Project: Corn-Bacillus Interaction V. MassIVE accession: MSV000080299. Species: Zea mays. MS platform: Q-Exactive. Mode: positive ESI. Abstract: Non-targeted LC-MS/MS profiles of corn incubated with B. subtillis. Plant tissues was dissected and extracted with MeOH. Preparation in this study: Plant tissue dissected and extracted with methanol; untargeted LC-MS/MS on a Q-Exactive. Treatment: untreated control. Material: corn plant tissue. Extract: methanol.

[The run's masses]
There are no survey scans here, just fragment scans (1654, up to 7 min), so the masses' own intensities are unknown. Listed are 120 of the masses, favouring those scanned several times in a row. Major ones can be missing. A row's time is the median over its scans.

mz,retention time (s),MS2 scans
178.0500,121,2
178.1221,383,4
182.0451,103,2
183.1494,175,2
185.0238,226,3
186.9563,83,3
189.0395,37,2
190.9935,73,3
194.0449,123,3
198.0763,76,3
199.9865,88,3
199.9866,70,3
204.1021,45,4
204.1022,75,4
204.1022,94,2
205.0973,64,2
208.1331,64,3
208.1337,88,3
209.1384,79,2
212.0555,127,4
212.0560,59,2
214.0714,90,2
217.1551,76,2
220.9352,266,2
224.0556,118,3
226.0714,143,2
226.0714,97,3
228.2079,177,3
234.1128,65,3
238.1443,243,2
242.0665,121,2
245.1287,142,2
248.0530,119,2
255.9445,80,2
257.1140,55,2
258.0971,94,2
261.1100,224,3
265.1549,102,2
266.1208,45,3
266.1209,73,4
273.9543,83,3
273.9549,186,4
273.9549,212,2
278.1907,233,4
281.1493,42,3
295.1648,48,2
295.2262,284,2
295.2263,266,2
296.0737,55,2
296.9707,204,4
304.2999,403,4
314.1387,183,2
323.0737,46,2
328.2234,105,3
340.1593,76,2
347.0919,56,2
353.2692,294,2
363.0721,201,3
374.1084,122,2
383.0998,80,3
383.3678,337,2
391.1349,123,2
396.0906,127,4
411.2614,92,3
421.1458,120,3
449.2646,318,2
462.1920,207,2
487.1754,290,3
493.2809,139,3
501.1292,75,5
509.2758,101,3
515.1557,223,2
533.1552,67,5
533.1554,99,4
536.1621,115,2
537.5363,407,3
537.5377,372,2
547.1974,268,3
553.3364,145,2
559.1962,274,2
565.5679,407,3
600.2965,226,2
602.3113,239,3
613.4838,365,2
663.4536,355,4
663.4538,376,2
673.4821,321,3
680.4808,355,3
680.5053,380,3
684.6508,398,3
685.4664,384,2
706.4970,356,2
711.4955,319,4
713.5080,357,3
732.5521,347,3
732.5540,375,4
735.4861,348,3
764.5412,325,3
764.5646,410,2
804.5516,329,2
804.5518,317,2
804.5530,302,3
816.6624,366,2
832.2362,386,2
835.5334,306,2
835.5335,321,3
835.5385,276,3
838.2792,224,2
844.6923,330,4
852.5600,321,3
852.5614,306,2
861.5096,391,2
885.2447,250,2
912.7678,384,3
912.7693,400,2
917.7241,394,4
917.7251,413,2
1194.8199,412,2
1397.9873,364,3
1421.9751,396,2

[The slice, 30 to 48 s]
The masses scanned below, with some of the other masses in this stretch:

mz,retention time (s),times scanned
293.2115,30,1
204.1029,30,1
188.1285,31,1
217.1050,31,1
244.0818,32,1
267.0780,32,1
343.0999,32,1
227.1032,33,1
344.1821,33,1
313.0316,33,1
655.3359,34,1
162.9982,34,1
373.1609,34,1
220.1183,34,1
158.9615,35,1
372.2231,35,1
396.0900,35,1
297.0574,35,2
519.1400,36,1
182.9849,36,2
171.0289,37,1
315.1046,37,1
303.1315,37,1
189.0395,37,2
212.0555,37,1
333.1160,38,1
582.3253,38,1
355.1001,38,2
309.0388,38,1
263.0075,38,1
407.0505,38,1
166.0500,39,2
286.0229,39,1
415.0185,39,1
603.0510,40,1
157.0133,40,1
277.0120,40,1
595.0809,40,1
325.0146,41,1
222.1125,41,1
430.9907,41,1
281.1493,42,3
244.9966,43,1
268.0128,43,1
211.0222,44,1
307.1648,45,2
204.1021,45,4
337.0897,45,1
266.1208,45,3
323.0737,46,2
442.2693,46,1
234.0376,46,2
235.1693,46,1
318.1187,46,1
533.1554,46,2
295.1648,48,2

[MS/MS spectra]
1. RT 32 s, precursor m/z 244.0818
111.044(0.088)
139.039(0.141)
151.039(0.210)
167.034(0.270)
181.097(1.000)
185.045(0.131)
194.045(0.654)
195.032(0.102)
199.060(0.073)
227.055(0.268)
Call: Ion formula C10H14NO6+; adduct and structure open. Confidence 1.00.
Peaks:
111.044: C6H7O2+
139.039: C7H7O3+
151.039: C8H7O3+ loss of C2H7NO3
167.034: C8H7O4+ loss of C2H7NO2
185.045: C8H9O5+ loss of C2H5NO
194.045: C9H8NO4+
199.060: C9H11O5+ loss of CH3NO
227.055: C10H11O6+ loss of NH3

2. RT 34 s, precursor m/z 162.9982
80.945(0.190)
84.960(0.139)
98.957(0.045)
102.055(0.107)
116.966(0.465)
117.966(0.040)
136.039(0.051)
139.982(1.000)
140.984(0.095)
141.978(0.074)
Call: Reads as inorganic or metal-containing ion. Confidence 0.80.

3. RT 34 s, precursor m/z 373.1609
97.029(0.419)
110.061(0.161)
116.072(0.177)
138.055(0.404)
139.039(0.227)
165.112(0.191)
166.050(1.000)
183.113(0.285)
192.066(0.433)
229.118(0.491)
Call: C16H25N2O8+; most likely C16H26N2O9 as [M+H-H2O]+. No structure assigned. A better scan would help confirm this. Confidence 0.71.
Candidates for C16H26N2O9 [M+H-H2O]+, with the chance of each:
10% CC(C)C(NC(=O)C1CCC(=O)N1CC1(O)OC(CO)C(O)C1O)C(=O)O (in silico)
90% not listed
Peaks:
97.029: C5H5O2+
138.055: C7H8NO2+
139.039: C7H7O3+
165.112: C7H17O4+
166.050: C8H8NO3+
183.113: C9H15N2O2+
192.066: C10H10NO3+
229.118: C10H17N2O4+

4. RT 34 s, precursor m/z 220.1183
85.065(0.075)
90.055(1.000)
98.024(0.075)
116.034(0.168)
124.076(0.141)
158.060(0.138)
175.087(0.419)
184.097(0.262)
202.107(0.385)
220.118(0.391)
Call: Likely pantothenic acid, CC(C)(CO)C(O)C(=O)NCCC(=O)O (C9H17NO5, [M+H]+). Confidence 0.88.
Candidates for C9H17NO5 [M+H]+, with the chance of each:
88% pantothenic acid, CC(C)(CO)C(O)C(=O)NCCC(=O)O
12% not listed
Peaks:
85.065: C5H9O+
90.055: C3H8NO2+
98.024: C4H4NO2+
116.034: C4H6NO3+ (*C(=O)NCCC(=O)O)
124.076: C7H10NO+
184.097: C9H14NO3+ loss of 2 H2O
202.107: C9H16NO4+ loss of H2O
220.118: C9H18NO5+ precursor

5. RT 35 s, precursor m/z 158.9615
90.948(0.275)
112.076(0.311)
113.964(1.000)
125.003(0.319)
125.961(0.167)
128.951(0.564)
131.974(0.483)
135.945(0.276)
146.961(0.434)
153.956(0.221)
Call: Reads as salt cluster ion. Confidence 0.80.

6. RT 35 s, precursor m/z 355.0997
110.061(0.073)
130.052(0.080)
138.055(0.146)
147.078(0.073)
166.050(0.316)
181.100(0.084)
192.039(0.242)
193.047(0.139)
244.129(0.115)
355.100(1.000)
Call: C14H20NaO9+; most likely C14H20O9 as [M+Na]+. No structure assigned.

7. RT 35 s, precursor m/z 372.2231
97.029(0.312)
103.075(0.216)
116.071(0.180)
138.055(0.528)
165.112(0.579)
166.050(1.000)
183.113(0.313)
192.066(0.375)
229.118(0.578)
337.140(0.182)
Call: By mass alone: 138.055 C7H8NO2+, 116.071 C5H10NO2+, 103.075 C5H11O2+, 97.029 C5H5O2+.

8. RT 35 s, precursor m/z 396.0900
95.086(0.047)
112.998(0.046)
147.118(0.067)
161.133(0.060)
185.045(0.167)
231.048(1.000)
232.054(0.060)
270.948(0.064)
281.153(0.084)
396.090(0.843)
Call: Best ion formula, uncertain: C15H19NNaO10+. Confidence 0.84.
Candidates for C15H19NO10 [M+Na]+, with the chance of each:
34% DIMBOA + O-Hex, COc1ccc2c(c1)OC(OC1OC(CO)C(O)C(O)C1O)C(=O)N2O
66% not listed
Peaks:
95.086: C7H11+
161.133: C12H17+
185.045: C8H9O5+
231.048: C7H12NaO7+
396.090: C15H19NNaO10+ precursor

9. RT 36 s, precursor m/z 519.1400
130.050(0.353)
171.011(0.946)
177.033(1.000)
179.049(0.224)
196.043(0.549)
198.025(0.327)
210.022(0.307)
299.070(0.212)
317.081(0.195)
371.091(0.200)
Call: C19H27N4O11S+; most likely C19H26N4O11S as [M+H]+. No structure assigned. Confidence 0.81.
Peaks:
130.050: C5H8NO3+
171.011: C7H7O3S+
196.043: C9H10NO2S+
198.025: C4H8NO8+
210.022: C9H8NO3S+
299.070: C12H15N2O5S+
317.081: C12H17N2O6S+
371.091: C15H19N2O7S+

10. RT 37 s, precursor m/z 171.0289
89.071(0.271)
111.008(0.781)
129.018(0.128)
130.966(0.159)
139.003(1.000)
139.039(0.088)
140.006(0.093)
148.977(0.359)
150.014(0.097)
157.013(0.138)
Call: C7H7O5+; most likely C7H6O5 as [M+H]+. No structure assigned. Confidence 0.83.
Candidates for C7H6O5 [M+H]+, with the chance of each:
35% methyl 2-(2,5-dioxofuran-3-yl)acetate, COC(=O)CC1=CC(=O)OC1=O
65% not listed
Peaks:
111.008: C5H3O3+ loss of C2H4O2
129.018: C5H5O4+ loss of C2H2O
157.013: C6H5O5+ loss of CH2

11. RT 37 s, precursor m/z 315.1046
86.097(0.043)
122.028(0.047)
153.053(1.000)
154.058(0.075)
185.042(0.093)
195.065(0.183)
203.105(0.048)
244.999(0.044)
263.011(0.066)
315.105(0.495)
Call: C12H20NaO8+; most likely C12H20O8 as [M+Na]+. No structure assigned. A better scan would help confirm this. Confidence 0.71.
Peaks:
153.053: C6H10NaO3+
185.042: C6H10NaO5+
195.065: C10H11O4+
203.105: C11H16NaO2+
315.105: C12H20NaO8+ precursor

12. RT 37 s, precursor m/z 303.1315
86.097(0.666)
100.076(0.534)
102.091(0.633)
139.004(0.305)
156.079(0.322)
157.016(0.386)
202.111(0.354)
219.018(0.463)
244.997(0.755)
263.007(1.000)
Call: Best ion formula, uncertain: C14H20N2NaO4+. Another ion of the same compound would help confirm this.

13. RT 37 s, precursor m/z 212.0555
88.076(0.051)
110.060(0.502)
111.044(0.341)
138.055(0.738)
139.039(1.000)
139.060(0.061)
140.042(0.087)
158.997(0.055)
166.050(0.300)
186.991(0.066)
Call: Likely DIMBOA, COc1ccc2c(c1)OC(O)C(=O)N2O (C9H9NO5, [M+H]+). Confidence 0.74.
Candidates for C9H9NO5 [M+H]+, with the chance of each:
74% DIMBOA, COc1ccc2c(c1)OC(O)C(=O)N2O
3% 2,5-dihydroxy-7-methoxy-4H-1,4-benzoxazin-3-one, COc1cc(O)c2c(c1)OC(O)C(=O)N2
23% not listed
Peaks:
110.060: C6H8NO+
111.044: C6H7O2+
138.055: C7H8NO2+ loss of C2H2O3
139.039: C7H7O3+ loss of C2H3NO2
166.050: C8H8NO3+ loss of CH2O2

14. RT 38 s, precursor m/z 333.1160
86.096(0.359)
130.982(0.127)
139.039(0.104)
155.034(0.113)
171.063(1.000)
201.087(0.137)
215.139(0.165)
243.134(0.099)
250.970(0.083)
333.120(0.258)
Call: Losses from the precursor: C6H10O5 to 171.063. By mass alone: 139.039 C7H7O3+, 86.096 C5H12N+.

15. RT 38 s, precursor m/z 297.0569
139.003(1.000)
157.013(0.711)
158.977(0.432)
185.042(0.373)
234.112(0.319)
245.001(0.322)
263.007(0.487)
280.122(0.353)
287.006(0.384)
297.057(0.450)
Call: Not annotated.

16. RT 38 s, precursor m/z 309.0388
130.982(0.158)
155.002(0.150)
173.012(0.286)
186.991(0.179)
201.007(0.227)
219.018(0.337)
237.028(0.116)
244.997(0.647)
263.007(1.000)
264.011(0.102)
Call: No confident match or formula.

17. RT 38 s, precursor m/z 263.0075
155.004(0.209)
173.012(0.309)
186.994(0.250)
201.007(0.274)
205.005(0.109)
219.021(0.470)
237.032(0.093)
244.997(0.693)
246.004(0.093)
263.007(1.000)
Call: Likely iron adduct ion: FeC5H11N4O5+. Confidence 0.83.

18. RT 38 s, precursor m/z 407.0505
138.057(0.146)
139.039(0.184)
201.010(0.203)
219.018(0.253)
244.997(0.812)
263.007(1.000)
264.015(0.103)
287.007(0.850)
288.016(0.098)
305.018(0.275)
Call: Losses from the precursor: C6H10O5 to 244.997. By mass alone: 139.039 C7H7O3+. Formula candidates: C12H15N4O10S+, score 0.48.

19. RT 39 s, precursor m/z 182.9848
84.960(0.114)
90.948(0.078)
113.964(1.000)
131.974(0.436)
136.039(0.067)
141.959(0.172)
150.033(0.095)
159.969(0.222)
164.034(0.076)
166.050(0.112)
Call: Reads as inorganic or metal-containing ion. Confidence 0.80.

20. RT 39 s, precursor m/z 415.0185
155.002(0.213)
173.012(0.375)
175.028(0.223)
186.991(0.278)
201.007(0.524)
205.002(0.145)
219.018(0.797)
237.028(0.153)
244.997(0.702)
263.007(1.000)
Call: Reads as metal adduct ion. Confidence 0.69.

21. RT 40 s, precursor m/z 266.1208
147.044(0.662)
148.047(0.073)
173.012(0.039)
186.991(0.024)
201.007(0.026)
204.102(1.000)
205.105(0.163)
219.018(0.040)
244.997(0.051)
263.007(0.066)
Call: C14H20NO2S+; most likely C14H20NO2S as [M]+. No structure assigned. Confidence 0.86.
Candidates for C14H20NO2S [M]+, with the chance of each:
24% C[S+](C)CCCNC(=O)C=Cc1ccc(O)cc1 (in silico)
76% not listed
Peaks:
147.044: C9H7O2+
204.102: C12H14NO2+ loss of C2H6S

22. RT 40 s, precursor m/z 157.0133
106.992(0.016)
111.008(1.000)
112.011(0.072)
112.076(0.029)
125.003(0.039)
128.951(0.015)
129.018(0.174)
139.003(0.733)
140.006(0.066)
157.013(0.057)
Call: Ion formula C6H5O5+; adduct and structure open. Confidence 1.00.
Peaks:
111.008: C5H3O3+ loss of CH2O2
129.018: C5H5O4+ loss of CO
157.013: C6H5O5+ precursor

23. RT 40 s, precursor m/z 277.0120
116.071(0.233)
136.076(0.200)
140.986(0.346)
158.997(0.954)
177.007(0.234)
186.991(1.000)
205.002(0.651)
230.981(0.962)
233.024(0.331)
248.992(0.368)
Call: No confident match or formula.

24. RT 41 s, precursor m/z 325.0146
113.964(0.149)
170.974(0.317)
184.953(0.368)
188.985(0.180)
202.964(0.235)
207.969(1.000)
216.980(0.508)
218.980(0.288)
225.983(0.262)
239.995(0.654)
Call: Reads as inorganic or metal-containing ion. Confidence 0.80.

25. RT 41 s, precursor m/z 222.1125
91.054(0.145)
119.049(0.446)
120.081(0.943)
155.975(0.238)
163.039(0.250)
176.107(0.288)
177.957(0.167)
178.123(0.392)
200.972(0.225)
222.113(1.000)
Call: C12H16NO3+; most likely C12H15NO3 as [M+H]+. No structure assigned. Confidence 0.90.
Peaks:
91.054: C7H7+
119.049: C8H7O+
120.081: C8H10N+
163.039: C9H7O3+ loss of C3H9N
176.107: C11H14NO+ loss of CH2O2
178.123: C11H16NO+ loss of CO2
222.113: C12H16NO3+ precursor

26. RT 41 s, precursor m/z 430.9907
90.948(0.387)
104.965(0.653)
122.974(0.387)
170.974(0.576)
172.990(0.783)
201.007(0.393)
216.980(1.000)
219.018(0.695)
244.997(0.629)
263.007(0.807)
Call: Formula candidates: C9H12N4O12PS+, score 0.10.

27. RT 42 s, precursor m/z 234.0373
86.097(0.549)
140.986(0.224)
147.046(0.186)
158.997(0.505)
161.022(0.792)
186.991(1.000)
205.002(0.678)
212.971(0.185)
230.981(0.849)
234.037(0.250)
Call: Ion formula C9H9NNaO5+; adduct and structure open. Another ion of the same compound would help confirm this. Some main peaks are unassigned, so the spectrum may be mixed.

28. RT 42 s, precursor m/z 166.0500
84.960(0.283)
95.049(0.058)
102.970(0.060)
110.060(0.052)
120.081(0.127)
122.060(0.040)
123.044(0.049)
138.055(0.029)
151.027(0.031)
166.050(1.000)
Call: Ion formula C8H8NO3+; adduct and structure open. A better scan would help confirm this.

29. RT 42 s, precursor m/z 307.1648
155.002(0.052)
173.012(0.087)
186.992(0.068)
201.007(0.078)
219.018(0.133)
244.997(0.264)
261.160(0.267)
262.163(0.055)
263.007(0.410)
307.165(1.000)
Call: Likely calcium adduct ion: CaC10H27N4O4+. Confidence 0.60.

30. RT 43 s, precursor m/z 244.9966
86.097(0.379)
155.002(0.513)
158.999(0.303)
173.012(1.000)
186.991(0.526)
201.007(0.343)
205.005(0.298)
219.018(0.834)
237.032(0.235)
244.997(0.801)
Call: Reads as metal adduct ion. Confidence 0.51.

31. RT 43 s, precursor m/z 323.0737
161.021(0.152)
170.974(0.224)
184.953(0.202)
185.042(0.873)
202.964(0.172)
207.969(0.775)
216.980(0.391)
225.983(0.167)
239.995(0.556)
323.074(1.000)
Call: C13H16NaO8+; most likely C13H16O8 as [M+Na]+. No structure assigned. Some main peaks are unassigned, so the spectrum may be mixed.

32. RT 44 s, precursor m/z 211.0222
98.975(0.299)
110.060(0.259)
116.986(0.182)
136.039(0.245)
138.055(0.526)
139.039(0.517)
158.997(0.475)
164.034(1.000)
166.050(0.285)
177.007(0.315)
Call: Best ion formula, uncertain: C7H8NaO6+. Another ion of the same compound would help confirm this. Some main peaks are unassigned, so the spectrum may be mixed.

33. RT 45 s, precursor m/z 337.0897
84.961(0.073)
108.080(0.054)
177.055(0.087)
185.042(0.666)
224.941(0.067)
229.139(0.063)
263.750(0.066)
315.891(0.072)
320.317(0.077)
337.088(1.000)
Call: C14H18NaO8+; most likely C14H18O8 as [M+Na]+. No structure assigned. Confidence 0.93.
Peaks:
177.055: C10H9O3+
185.042: C6H10NaO5+
337.088: C14H18NaO8+ precursor

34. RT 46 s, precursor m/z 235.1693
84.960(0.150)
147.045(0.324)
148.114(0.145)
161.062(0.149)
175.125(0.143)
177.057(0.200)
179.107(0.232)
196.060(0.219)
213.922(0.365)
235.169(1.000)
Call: Best ion formula, uncertain: C15H23O2+. The call may need more than this one scan. Some main peaks are unassigned, so the spectrum may be mixed.

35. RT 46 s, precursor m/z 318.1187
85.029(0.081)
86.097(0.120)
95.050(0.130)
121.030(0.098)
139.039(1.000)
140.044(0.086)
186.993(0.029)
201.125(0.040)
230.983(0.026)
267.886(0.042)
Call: Elutes with scan 31, and together they fit one molecule, C13H16O8, as [M+Na]+ there and [M+NH4]+ here. [M+NH4]+ of C13H16O8; a weak lead is Benzoic acid + 1O, O-Hex, O=C(O)c1ccc(OC2OC(CO)C(O)C(O)C2O)cc1 or something close to it. A better scan would help confirm this. Confidence 0.55.
Peaks:
85.029: C4H5O2+
95.050: C6H7O+
139.039: C7H7O3+

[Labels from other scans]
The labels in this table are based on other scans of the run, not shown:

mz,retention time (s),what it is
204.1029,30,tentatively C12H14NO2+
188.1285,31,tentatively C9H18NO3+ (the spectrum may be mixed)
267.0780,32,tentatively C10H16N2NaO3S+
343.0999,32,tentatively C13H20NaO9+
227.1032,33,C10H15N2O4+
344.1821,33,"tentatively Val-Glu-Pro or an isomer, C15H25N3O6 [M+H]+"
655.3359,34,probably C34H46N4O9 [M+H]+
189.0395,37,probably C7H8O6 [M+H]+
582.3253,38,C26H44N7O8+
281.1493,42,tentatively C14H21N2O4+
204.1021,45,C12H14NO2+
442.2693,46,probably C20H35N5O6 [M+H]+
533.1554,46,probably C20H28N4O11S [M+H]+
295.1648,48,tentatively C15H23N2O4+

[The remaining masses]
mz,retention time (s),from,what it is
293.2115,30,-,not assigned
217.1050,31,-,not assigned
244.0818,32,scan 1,C10H14NO6+
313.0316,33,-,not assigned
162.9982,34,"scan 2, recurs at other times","probably an inorganic or metal-containing ion (perhaps background, or a peak's tail)"
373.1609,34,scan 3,probably C16H26N2O9 [M+H-H2O]+
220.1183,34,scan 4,"likely pantothenic acid, C9H17NO5 [M+H]+"
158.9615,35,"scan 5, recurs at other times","probably a salt cluster ion (perhaps background, or a peak's tail)"
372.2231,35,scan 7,not assigned
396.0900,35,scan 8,tentatively C15H19NNaO10+
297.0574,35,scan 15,not assigned
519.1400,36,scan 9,probably C19H26N4O11S [M+H]+
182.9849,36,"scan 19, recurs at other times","probably an inorganic or metal-containing ion (perhaps background, or a peak's tail)"
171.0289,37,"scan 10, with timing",probably [M+H-H2O]+ of the molecule that gives 189.0395 (C7H8O6)
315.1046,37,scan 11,probably C12H20O8 [M+Na]+
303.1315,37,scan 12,tentatively C14H20N2NaO4+
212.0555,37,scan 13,"likely DIMBOA, C9H9NO5 [M+H]+"
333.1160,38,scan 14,not assigned
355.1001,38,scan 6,probably C14H20O9 [M+Na]+
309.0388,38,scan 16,not assigned
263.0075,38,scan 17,probably an iron adduct ion
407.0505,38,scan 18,not assigned
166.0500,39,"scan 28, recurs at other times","probably C8H8NO3+ (perhaps background, or a peak's tail)"
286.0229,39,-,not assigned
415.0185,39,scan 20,probably a metal adduct ion
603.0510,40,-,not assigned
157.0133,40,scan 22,C6H5O5+
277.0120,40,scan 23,not assigned
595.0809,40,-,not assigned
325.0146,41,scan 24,probably an inorganic or metal-containing ion
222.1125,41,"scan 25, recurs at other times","probably C12H15NO3 [M+H]+ (perhaps background, or a peak's tail)"
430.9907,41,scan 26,not assigned
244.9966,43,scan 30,probably a metal adduct ion
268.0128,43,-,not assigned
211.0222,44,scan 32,tentatively C7H8NaO6+ (the spectrum may be mixed)
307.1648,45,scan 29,probably a calcium adduct ion
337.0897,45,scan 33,probably C14H18O8 [M+Na]+
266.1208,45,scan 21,probably C14H20NO2S [M]+
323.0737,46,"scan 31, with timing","probably [M+Na]+ of the molecule that gives 318.1187 (tentatively Benzoic acid + 1O, O-Hex or an isomer)"
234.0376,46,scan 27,probably C9H9NNaO5+ (the spectrum may be mixed)
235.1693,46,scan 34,tentatively C15H23O2+ (the spectrum may be mixed)
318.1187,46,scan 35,"tentatively Benzoic acid + 1O, O-Hex or an isomer, C13H16O8 [M+NH4]+"

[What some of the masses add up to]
- At 37 s, 2 masses probably come from one molecule, C7H8O6: 189.0395 [M+H]+ and 171.0289 [M+H-H2O]+.
- At 46 s, 2 masses probably come from one molecule, tentatively Benzoic acid + 1O, O-Hex or an isomer (C13H16O8): 318.1187 [M+NH4]+ and 323.0737 [M+Na]+.